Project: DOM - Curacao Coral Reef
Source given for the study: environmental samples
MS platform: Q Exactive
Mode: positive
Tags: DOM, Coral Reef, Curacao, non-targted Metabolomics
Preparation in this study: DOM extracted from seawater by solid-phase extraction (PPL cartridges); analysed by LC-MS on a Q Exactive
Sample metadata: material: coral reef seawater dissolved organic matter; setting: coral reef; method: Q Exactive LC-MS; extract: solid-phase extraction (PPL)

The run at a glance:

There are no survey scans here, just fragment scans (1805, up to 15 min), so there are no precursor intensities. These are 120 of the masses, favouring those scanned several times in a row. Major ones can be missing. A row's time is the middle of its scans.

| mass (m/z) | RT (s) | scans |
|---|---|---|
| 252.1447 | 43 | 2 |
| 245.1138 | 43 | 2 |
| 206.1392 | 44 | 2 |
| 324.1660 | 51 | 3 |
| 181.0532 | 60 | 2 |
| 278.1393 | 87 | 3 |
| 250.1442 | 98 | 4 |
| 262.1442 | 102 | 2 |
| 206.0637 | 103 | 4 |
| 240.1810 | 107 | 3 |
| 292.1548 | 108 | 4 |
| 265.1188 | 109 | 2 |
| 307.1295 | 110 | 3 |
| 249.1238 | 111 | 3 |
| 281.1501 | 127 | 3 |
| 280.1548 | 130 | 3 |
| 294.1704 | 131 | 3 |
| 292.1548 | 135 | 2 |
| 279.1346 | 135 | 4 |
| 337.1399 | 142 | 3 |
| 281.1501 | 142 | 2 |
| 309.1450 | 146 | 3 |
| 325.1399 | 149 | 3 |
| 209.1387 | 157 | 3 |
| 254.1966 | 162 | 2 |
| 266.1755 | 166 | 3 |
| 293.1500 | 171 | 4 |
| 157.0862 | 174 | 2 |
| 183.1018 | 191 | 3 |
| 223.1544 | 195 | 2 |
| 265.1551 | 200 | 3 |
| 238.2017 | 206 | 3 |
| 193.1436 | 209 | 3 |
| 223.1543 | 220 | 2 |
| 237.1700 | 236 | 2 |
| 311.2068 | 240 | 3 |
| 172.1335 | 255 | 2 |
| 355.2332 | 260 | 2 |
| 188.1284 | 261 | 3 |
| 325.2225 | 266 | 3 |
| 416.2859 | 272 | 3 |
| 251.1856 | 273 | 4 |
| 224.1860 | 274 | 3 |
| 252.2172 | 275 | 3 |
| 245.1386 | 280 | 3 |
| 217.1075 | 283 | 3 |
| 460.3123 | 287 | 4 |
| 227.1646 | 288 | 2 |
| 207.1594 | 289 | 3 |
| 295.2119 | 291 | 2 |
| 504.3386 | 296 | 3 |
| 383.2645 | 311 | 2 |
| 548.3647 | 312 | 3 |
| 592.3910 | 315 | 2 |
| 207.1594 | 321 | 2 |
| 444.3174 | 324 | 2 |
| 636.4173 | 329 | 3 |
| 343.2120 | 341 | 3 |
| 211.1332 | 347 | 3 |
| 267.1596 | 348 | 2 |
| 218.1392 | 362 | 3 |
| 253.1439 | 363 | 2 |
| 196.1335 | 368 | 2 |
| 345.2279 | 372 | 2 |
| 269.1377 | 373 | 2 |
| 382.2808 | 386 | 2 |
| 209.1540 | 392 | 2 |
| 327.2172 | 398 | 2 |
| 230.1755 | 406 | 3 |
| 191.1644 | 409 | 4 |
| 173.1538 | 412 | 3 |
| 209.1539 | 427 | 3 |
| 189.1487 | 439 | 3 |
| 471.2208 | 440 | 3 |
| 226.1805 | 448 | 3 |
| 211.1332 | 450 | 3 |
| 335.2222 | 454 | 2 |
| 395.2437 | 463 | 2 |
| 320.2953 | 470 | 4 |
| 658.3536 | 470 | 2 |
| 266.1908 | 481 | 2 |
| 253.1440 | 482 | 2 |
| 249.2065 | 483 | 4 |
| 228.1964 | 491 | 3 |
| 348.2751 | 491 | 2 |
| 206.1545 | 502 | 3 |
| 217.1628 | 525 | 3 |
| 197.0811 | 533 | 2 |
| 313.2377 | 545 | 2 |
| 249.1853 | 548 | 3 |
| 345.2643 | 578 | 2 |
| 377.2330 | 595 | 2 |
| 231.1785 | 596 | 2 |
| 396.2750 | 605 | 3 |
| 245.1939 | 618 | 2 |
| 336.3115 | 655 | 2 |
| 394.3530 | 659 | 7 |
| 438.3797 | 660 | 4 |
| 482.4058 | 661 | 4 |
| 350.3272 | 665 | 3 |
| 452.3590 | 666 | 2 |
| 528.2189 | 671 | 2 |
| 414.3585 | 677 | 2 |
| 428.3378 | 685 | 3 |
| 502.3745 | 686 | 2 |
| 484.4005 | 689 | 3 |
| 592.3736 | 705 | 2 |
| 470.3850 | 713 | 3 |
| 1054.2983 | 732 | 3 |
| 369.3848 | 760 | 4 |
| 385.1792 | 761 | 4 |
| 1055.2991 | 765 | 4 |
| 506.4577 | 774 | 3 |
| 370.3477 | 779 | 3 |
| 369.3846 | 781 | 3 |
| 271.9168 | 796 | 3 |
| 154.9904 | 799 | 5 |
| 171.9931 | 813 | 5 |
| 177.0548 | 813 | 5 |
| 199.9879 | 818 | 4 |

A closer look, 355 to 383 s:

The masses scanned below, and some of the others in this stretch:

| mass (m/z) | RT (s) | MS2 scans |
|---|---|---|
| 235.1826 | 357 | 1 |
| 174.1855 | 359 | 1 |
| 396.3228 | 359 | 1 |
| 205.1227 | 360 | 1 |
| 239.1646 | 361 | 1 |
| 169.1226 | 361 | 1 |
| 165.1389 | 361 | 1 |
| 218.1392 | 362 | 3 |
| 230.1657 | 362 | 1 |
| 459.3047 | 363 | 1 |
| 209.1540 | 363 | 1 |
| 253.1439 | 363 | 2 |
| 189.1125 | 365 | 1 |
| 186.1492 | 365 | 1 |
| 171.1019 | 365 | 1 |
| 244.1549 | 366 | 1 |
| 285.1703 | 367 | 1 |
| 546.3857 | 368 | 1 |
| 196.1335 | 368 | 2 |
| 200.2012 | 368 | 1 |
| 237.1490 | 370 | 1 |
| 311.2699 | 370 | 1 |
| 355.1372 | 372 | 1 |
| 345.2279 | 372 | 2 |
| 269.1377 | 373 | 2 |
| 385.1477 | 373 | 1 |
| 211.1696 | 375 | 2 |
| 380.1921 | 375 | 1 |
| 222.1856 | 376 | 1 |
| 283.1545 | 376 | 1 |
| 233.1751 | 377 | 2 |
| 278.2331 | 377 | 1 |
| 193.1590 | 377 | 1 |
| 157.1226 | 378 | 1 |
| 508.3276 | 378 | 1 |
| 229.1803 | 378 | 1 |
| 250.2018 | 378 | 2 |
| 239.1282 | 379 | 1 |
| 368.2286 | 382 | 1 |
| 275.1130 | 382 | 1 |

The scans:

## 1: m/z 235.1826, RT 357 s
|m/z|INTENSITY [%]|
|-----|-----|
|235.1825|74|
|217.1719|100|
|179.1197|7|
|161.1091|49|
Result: Likely formula C12H27O2P ([M+H]+, ion C12H28O2P+). Confidence 0.82.
Annotated peaks: 179.1197: C8H20O2P+; 235.1825: C12H28O2P+ (precursor)

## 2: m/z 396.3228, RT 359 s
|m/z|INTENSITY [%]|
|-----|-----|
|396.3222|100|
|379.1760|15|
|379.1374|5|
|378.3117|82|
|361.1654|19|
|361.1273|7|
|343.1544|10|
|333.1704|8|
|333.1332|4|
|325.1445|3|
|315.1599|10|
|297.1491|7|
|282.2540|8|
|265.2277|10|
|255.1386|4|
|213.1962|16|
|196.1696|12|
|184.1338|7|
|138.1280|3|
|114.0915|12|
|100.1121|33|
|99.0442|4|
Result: Likely formula C22H41N3O3 ([M+H]+, ion C22H42N3O3+). Confidence 0.84.
Annotated peaks: 99.0442: C5H7O2+; 100.1121: C6H14N+; 114.0915: C6H12NO+; 138.1280: C9H16N+; 184.1338: C10H18NO2+; 196.1696: C12H22NO+; 213.1962: C12H25N2O+; 265.2277: C16H29N2O+; 282.2540: C16H32N3O+; 378.3117: C22H40N3O2+; 396.3222: C22H42N3O3+ (precursor)

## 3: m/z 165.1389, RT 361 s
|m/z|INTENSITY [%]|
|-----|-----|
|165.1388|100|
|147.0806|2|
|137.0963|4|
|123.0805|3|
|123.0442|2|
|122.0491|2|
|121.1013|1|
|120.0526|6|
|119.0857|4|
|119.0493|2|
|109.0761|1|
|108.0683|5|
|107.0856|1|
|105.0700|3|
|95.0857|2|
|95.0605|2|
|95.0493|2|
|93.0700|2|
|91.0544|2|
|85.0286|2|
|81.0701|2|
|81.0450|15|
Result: Tentative composition C10H17N2+. Confidence 0.79.
Annotated peaks: 81.0450: C4H5N2+; 81.0701: C6H9+; 91.0544: C7H7+; 93.0700: C7H9+; 95.0605: C5H7N2+; 95.0857: C7H11+; 105.0700: C8H9+; 107.0856: C8H11+; 108.0683: C6H8N2+•; 109.0761: C6H9N2+; 119.0857: C9H11+; 121.1013: C9H13+; 165.1388: C10H17N2+ (precursor)

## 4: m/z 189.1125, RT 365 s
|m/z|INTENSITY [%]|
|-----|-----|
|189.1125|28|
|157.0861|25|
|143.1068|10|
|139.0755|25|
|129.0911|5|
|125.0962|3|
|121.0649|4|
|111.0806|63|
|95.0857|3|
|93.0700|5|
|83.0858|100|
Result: Likely formula C9H16O4 ([M+H]+, ion C9H17O4+). Confidence 0.99.
Ranked candidates for C9H16O4 [M+H]+: Suberic acid monomethyl ester, COC(=O)CCCCCCC(=O)O (0.52); Azelaic acid, O=C(O)CCCCCCCC(=O)O (0.10); not listed (0.38)
Annotated peaks: 83.0858: C6H11+; 93.0700: C7H9+; 111.0806: C7H11O+; 121.0649: C8H9O+; 129.0911: C7H13O2+; 139.0755: C8H11O2+; 143.1068: C8H15O2+; 157.0861: C8H13O3+; 189.1125: C9H17O4+ (precursor)

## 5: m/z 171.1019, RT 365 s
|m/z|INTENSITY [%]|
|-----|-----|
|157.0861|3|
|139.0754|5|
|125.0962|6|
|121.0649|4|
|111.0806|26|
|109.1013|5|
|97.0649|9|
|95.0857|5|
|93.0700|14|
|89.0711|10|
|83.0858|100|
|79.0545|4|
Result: Ion formula C9H15O3+; adduct and structure open. Confidence 1.00.
Annotated peaks: 83.0858: C6H11+; 93.0700: C7H9+; 95.0857: C7H11+; 97.0649: C6H9O+; 109.1013: C8H13+; 111.0806: C7H11O+; 121.0649: C8H9O+; 125.0962: C8H13O+; 139.0754: C8H11O2+

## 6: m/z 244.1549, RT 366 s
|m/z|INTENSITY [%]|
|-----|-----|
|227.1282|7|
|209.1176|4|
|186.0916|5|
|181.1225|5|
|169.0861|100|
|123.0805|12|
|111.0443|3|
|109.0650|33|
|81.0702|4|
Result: Ion formula C12H22NO4+; adduct and structure open. Confidence 1.00.
Annotated peaks: 109.0650: C7H9O+; 123.0805: C8H11O+; 169.0861: C9H13O3+; 181.1225: C11H17O2+; 209.1176: C12H17O3+; 227.1282: C12H19O4+

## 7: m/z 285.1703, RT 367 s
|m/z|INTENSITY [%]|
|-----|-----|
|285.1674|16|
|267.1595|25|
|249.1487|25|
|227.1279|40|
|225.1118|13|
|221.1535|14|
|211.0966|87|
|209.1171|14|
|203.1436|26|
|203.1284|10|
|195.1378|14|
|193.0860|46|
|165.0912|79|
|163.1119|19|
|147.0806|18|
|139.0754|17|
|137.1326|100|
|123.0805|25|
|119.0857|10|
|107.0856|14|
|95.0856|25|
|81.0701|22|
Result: Likely formula C15H24O5 ([M+H]+, ion C15H25O5+). Confidence 0.92.
Annotated peaks: 81.0701: C6H9+; 95.0856: C7H11+; 107.0856: C8H11+; 119.0857: C9H11+; 123.0805: C8H11O+; 137.1326: C10H17+; 139.0754: C8H11O2+; 147.0806: C10H11O+; 163.1119: C11H15O+; 165.0912: C10H13O2+; 195.1378: C12H19O2+; 203.1284: C10H19O4+; 203.1436: C14H19O+; 209.1171: C12H17O3+; 211.0966: C11H15O4+; 221.1535: C14H21O2+; 225.1118: C12H17O4+; 227.1279: C12H19O4+; 249.1487: C15H21O3+; 267.1595: C15H23O4+; 285.1674: C15H25O5+ (precursor)

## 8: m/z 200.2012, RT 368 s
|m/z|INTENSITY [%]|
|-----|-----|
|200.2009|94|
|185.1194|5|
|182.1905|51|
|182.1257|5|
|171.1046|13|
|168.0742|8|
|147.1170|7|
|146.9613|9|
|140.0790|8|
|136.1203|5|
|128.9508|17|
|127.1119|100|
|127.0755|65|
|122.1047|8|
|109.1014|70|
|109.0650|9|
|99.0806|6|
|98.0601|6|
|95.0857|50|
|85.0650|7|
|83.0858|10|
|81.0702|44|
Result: Ion formula C12H26NO+; adduct and structure open. Confidence 0.98.
Annotated peaks: 81.0702: C6H9+; 83.0858: C6H11+; 85.0650: C5H9O+; 95.0857: C7H11+; 99.0806: C6H11O+; 109.1014: C8H13+; 127.1119: C8H15O+; 182.1905: C12H24N+; 200.2009: C12H26NO+ (precursor)

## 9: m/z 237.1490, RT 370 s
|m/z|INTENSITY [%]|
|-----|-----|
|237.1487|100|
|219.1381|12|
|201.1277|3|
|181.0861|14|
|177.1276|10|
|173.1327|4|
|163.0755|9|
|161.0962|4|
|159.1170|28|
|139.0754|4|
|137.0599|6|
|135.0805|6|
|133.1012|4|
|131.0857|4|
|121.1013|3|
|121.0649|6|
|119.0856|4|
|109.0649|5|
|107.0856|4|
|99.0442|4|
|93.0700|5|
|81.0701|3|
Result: Ion formula C14H21O3+; adduct and structure open. Confidence 1.00.
Annotated peaks: 81.0701: C6H9+; 93.0700: C7H9+; 99.0442: C5H7O2+; 107.0856: C8H11+; 109.0649: C7H9O+; 119.0856: C9H11+; 121.0649: C8H9O+; 121.1013: C9H13+; 131.0857: C10H11+; 133.1012: C10H13+; 135.0805: C9H11O+; 137.0599: C8H9O2+; 139.0754: C8H11O2+; 159.1170: C12H15+; 161.0962: C11H13O+; 163.0755: C10H11O2+; 173.1327: C13H17+; 177.1276: C12H17O+; 181.0861: C10H13O3+; 201.1277: C14H17O+; 219.1381: C14H19O2+; 237.1487: C14H21O3+ (precursor)

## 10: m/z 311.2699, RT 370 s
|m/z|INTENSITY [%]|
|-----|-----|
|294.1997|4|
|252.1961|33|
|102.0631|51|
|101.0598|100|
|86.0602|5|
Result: Losses from the precursor: C3H9N to 252.1961. Small ions: 101.0598 C5H9O2+, 86.0602 C4H8NO+.

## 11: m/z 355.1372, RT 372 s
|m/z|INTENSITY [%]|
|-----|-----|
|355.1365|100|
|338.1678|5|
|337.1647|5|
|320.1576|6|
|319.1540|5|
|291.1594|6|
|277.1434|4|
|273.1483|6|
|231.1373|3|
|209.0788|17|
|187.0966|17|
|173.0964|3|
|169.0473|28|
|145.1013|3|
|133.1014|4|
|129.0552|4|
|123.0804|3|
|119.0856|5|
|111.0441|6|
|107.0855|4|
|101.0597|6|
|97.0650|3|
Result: [M+Na]+ of C15H24O8; a weak lead is 6-[2-(5-carboxypentanoyloxy)propoxy]-6-oxohexanoic acid, CC(COC(=O)CCCCC(=O)O)OC(=O)CCCCC(=O)O or something close to it. Confidence 0.50.
Ranked candidates for C15H24O8 [M+Na]+: 6-[2-(5-carboxypentanoyloxy)propoxy]-6-oxohexanoic acid, CC(COC(=O)CCCCC(=O)O)OC(=O)CCCCC(=O)O (0.33); 6-[3-(5-carboxypentanoyloxy)propoxy]-6-oxohexanoic acid, O=C(O)CCCCC(=O)OCCCOC(=O)CCCCC(=O)O (0.05); not listed (0.62)
Annotated peaks: 97.0650: C6H9O+; 101.0597: C5H9O2+; 107.0855: C8H11+; 111.0441: C6H7O2+; 119.0856: C9H11+; 123.0804: C8H11O+; 129.0552: C6H9O3+; 133.1014: C10H13+; 145.1013: C11H13+; 169.0473: C6H10NaO4+; 173.0964: C12H13O+; 187.0966: C9H15O4+; 209.0788: C9H14NaO4+; 355.1365: C15H24NaO8+ (precursor)

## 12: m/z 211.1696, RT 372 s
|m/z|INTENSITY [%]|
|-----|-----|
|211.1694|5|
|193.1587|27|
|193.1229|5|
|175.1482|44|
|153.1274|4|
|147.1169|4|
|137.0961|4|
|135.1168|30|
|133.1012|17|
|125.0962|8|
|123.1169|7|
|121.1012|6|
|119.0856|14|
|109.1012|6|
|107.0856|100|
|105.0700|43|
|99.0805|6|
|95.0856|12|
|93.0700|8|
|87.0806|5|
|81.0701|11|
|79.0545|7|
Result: Likely formula C13H22O2 ([M+H]+, ion C13H23O2+). Confidence 0.90.
Ranked candidates for C13H22O2 [M+H]+: CC(=O)CCC=C(C)CCC(=O)C(C)C (in silico) (0.09); C=C1CCC(O)C(C)(C)C1CCC(C)=O (0.07); 4-(4-hydroxy-2,6,6-trimethylcyclohexen-1-yl)butan-2-one, CC(=O)CCC1=C(C)CC(O)CC1(C)C (0.04); not listed (0.80)
Annotated peaks: 79.0545: C6H7+; 81.0701: C6H9+; 87.0806: C5H11O+; 93.0700: C7H9+; 95.0856: C7H11+; 99.0805: C6H11O+; 105.0700: C8H9+; 107.0856: C8H11+; 109.1012: C8H13+; 121.1012: C9H13+; 123.1169: C9H15+; 125.0962: C8H13O+; 133.1012: C10H13+; 135.1168: C10H15+; 137.0961: C9H13O+; 147.1169: C11H15+; 153.1274: C10H17O+; 175.1482: C13H19+; 193.1587: C13H21O+; 211.1694: C13H23O2+ (precursor)

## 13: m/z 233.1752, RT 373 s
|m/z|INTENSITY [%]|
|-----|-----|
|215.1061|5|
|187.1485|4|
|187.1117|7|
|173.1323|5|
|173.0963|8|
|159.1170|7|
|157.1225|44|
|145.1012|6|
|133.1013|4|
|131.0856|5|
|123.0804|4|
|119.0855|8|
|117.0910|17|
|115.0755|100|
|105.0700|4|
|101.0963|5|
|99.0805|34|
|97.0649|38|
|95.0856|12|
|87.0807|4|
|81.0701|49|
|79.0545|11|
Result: Ion formula C12H25O4+; adduct and structure open. Confidence 0.99.
Annotated peaks: 79.0545: C6H7+; 81.0701: C6H9+; 95.0856: C7H11+; 97.0649: C6H9O+; 99.0805: C6H11O+; 101.0963: C6H13O+; 105.0700: C8H9+; 115.0755: C6H11O2+; 117.0910: C6H13O2+; 119.0855: C9H11+; 131.0856: C10H11+; 145.1012: C11H13+; 157.1225: C9H17O2+

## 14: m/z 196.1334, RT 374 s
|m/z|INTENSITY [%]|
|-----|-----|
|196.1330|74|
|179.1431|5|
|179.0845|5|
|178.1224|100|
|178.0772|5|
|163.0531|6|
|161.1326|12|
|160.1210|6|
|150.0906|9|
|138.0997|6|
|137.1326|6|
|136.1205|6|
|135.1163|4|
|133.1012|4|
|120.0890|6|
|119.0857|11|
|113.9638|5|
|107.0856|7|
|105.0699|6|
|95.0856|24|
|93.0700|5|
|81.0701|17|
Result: Ion formula C11H18NO2+; adduct and structure open. Confidence 1.00.
Annotated peaks: 81.0701: C6H9+; 93.0700: C7H9+; 95.0856: C7H11+; 105.0699: C8H9+; 107.0856: C8H11+; 119.0857: C9H11+; 133.1012: C10H13+; 135.1163: C10H15+; 137.1326: C10H17+; 150.0906: C9H12NO+; 178.1224: C11H16NO+; 196.1330: C11H18NO2+ (precursor)

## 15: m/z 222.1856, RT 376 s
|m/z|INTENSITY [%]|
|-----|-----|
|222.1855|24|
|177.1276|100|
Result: Ion formula C14H24NO+; adduct and structure open. Confidence 0.99.
Annotated peaks: 177.1276: C12H17O+; 222.1855: C14H24NO+ (precursor)

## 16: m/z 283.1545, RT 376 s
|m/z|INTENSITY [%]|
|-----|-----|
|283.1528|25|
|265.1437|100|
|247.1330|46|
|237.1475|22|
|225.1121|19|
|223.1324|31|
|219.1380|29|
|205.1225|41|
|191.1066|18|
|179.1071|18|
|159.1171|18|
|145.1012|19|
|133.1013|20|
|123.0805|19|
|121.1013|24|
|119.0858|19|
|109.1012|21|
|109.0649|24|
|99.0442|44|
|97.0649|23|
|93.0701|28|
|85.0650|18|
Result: Ion formula C15H23O5+; adduct and structure open. Confidence 1.00.
Annotated peaks: 85.0650: C5H9O+; 93.0701: C7H9+; 97.0649: C6H9O+; 99.0442: C5H7O2+; 109.0649: C7H9O+; 109.1012: C8H13+; 119.0858: C9H11+; 121.1013: C9H13+; 123.0805: C8H11O+; 133.1013: C10H13+; 145.1012: C11H13+; 159.1171: C12H15+; 179.1071: C11H15O2+; 191.1066: C12H15O2+; 205.1225: C13H17O2+; 219.1380: C14H19O2+; 223.1324: C13H19O3+; 225.1121: C12H17O4+; 247.1330: C15H19O3+; 265.1437: C15H21O4+; 283.1528: C15H23O5+ (precursor)

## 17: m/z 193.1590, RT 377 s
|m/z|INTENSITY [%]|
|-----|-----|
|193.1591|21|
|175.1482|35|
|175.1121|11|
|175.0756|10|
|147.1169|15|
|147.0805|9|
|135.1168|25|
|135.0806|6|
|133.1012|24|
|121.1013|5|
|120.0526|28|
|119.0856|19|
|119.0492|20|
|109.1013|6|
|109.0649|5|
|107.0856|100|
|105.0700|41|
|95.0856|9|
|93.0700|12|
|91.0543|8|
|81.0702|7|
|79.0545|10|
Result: Comes out with scan 12, and together they fit one molecule, C13H22O2, as [M+H]+ there and [M+H-H2O]+ here. So this ion is probably C13H21O+.
Annotated peaks: 79.0545: C6H7+; 81.0702: C6H9+; 91.0543: C7H7+; 93.0700: C7H9+; 95.0856: C7H11+; 105.0700: C8H9+; 107.0856: C8H11+; 109.0649: C7H9O+; 109.1013: C8H13+; 119.0856: C9H11+; 121.1013: C9H13+; 133.1012: C10H13+; 135.0806: C9H11O+; 135.1168: C10H15+; 147.1169: C11H15+; 175.1482: C13H19+; 193.1591: C13H21O+ (precursor)

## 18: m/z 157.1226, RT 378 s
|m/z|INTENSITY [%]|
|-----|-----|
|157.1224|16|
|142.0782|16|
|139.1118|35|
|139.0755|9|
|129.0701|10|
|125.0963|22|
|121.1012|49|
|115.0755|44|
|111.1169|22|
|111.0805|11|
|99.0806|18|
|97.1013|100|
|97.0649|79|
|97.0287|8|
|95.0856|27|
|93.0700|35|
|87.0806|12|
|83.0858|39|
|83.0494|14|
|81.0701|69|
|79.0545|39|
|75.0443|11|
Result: Ion formula C9H17O2+; adduct and structure open. Confidence 1.00.
Annotated peaks: 75.0443: C3H7O2+; 79.0545: C6H7+; 81.0701: C6H9+; 83.0494: C5H7O+; 83.0858: C6H11+; 87.0806: C5H11O+; 93.0700: C7H9+; 95.0856: C7H11+; 97.0649: C6H9O+; 97.1013: C7H13+; 99.0806: C6H11O+; 111.0805: C7H11O+; 111.1169: C8H15+; 115.0755: C6H11O2+; 121.1012: C9H13+; 125.0963: C8H13O+; 139.1118: C9H15O+; 157.1224: C9H17O2+ (precursor)

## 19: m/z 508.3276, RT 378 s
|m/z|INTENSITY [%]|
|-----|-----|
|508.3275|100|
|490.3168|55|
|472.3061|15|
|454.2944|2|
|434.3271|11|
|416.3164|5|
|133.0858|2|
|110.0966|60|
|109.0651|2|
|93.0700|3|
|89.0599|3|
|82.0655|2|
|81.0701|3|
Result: Ion formula C28H46NO7+; adduct and structure open. Confidence 1.00.
Annotated peaks: 81.0701: C6H9+; 93.0700: C7H9+; 110.0966: C7H12N+; 416.3164: C26H42NO3+; 434.3271: C26H44NO4+; 472.3061: C28H42NO5+; 490.3168: C28H44NO6+; 508.3275: C28H46NO7+ (precursor)

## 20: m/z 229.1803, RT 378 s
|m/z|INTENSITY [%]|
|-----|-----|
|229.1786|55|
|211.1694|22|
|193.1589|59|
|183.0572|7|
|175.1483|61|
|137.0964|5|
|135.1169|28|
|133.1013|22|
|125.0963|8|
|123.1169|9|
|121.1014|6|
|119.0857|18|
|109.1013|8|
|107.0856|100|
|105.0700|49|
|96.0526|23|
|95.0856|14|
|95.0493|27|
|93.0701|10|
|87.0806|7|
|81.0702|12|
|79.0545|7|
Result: Likely formula C13H24O3 ([M+H]+, ion C13H25O3+). Confidence 0.97.
Annotated peaks: 79.0545: C6H7+; 81.0702: C6H9+; 87.0806: C5H11O+; 93.0701: C7H9+; 95.0493: C6H7O+; 95.0856: C7H11+; 105.0700: C8H9+; 107.0856: C8H11+; 109.1013: C8H13+; 119.0857: C9H11+; 121.1014: C9H13+; 123.1169: C9H15+; 125.0963: C8H13O+; 133.1013: C10H13+; 135.1169: C10H15+; 175.1483: C13H19+; 193.1589: C13H21O+; 211.1694: C13H23O2+; 229.1786: C13H25O3+ (precursor)

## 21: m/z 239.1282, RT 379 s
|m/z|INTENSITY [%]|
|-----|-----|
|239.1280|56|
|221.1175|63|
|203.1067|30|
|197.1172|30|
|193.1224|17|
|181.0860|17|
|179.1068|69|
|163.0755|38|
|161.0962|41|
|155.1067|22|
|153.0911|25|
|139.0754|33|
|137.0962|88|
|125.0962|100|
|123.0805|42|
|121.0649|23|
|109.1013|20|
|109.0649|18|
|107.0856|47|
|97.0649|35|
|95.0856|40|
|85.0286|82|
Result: Likely formula C13H18O4 ([M+H]+, ion C13H19O4+). Confidence 0.96.
Annotated peaks: 85.0286: C4H5O2+; 95.0856: C7H11+; 97.0649: C6H9O+; 107.0856: C8H11+; 109.0649: C7H9O+; 109.1013: C8H13+; 121.0649: C8H9O+; 123.0805: C8H11O+; 125.0962: C8H13O+; 137.0962: C9H13O+; 139.0754: C8H11O2+; 153.0911: C9H13O2+; 155.1067: C9H15O2+; 161.0962: C11H13O+; 163.0755: C10H11O2+; 179.1068: C11H15O2+; 181.0860: C10H13O3+; 193.1224: C12H17O2+; 197.1172: C11H17O3+; 203.1067: C13H15O2+; 221.1175: C13H17O3+; 239.1280: C13H19O4+ (precursor)

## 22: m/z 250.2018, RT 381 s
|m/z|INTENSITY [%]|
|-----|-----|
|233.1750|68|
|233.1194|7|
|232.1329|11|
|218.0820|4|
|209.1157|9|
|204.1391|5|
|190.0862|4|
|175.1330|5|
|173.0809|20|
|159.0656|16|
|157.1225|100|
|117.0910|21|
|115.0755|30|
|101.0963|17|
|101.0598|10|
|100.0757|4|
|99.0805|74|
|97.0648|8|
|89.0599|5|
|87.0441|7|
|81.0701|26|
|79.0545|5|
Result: Likely formula C12H24O4 ([M+NH4]+, ion C12H28NO4+). Confidence 0.95.
Annotated peaks: 79.0545: C6H7+; 81.0701: C6H9+; 87.0441: C4H7O2+; 89.0599: C4H9O2+; 97.0648: C6H9O+; 99.0805: C6H11O+; 101.0598: C5H9O2+; 101.0963: C6H13O+; 115.0755: C6H11O2+; 117.0910: C6H13O2+; 157.1225: C9H17O2+; 175.1330: C9H19O3+; 233.1750: C12H25O4+

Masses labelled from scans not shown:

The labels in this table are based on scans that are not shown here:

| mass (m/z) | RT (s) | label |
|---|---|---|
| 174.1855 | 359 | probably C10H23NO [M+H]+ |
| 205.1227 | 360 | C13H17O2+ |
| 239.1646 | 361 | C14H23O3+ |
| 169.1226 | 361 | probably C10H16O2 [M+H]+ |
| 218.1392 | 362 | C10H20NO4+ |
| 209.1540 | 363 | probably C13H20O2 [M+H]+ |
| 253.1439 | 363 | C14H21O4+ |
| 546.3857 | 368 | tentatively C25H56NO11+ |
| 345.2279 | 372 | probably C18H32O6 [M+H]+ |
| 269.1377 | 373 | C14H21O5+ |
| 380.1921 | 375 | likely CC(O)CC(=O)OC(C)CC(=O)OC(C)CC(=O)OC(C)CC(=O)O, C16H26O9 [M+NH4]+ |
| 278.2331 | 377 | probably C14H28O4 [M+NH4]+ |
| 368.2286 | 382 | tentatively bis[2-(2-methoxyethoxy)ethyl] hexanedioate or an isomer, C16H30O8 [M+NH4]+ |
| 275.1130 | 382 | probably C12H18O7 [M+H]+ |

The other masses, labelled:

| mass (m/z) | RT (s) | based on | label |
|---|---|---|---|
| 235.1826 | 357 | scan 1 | probably C12H27O2P [M+H]+ |
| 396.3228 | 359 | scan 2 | probably C22H41N3O3 [M+H]+ |
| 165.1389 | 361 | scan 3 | tentatively C10H17N2+ |
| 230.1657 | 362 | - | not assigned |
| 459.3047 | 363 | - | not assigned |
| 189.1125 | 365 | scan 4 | probably C9H16O4 [M+H]+ |
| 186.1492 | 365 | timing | probably [M+NH4]+ of the molecule that gives 169.1226 (C10H16O2) |
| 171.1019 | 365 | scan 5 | C9H15O3+ |
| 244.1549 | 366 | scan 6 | C12H22NO4+ |
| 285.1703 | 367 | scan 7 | probably C15H24O5 [M+H]+ |
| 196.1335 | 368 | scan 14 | C11H18NO2+ |
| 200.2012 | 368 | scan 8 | C12H26NO+ |
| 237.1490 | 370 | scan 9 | C14H21O3+ |
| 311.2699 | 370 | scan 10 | not assigned |
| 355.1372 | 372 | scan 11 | tentatively 6-[2-(5-carboxypentanoyloxy)propoxy]-6-oxohexanoic acid or an isomer, C15H24O8 [M+Na]+, usually a lab contaminant |
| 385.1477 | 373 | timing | probably [M+Na]+ of the molecule that gives 380.1921 (C16H26O9) |
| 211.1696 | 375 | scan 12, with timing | probably [M+H-H2O]+ of the molecule that gives 229.1803 (C13H24O3) |
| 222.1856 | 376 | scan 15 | C14H24NO+ |
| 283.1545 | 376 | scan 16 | C15H23O5+ |
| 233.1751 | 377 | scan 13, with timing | probably [M+H]+ of the molecule that gives 250.2018 (C12H24O4) |
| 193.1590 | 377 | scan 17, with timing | probably [M+H-2H2O]+ of the molecule that gives 229.1803 (C13H24O3) |
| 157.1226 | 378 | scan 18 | C9H17O2+ |
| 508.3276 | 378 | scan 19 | C28H46NO7+ |
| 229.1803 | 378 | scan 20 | probably C13H24O3 [M+H]+ |
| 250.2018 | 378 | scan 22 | probably C12H24O4 [M+NH4]+ |
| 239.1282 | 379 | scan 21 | probably C13H18O4 [M+H]+ |

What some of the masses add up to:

- At 361 s, 2 masses probably come from one molecule, C10H16O2: 169.1226 [M+H]+ and 186.1492 [M+NH4]+.
- At 375 s, 2 masses probably come from one molecule, likely CC(O)CC(=O)OC(C)CC(=O)OC(C)CC(=O)OC(C)CC(=O)O (C16H26O9): 380.1921 [M+NH4]+ and 385.1477 [M+Na]+.
- At 378 s, 3 masses probably come from one molecule, C13H24O3: 229.1803 [M+H]+, 211.1696 [M+H-H2O]+ and 193.1590 [M+H-2H2O]+.
- At 378 s, 2 masses probably come from one molecule, C12H24O4: 250.2018 [M+NH4]+ and 233.1751 [M+H]+.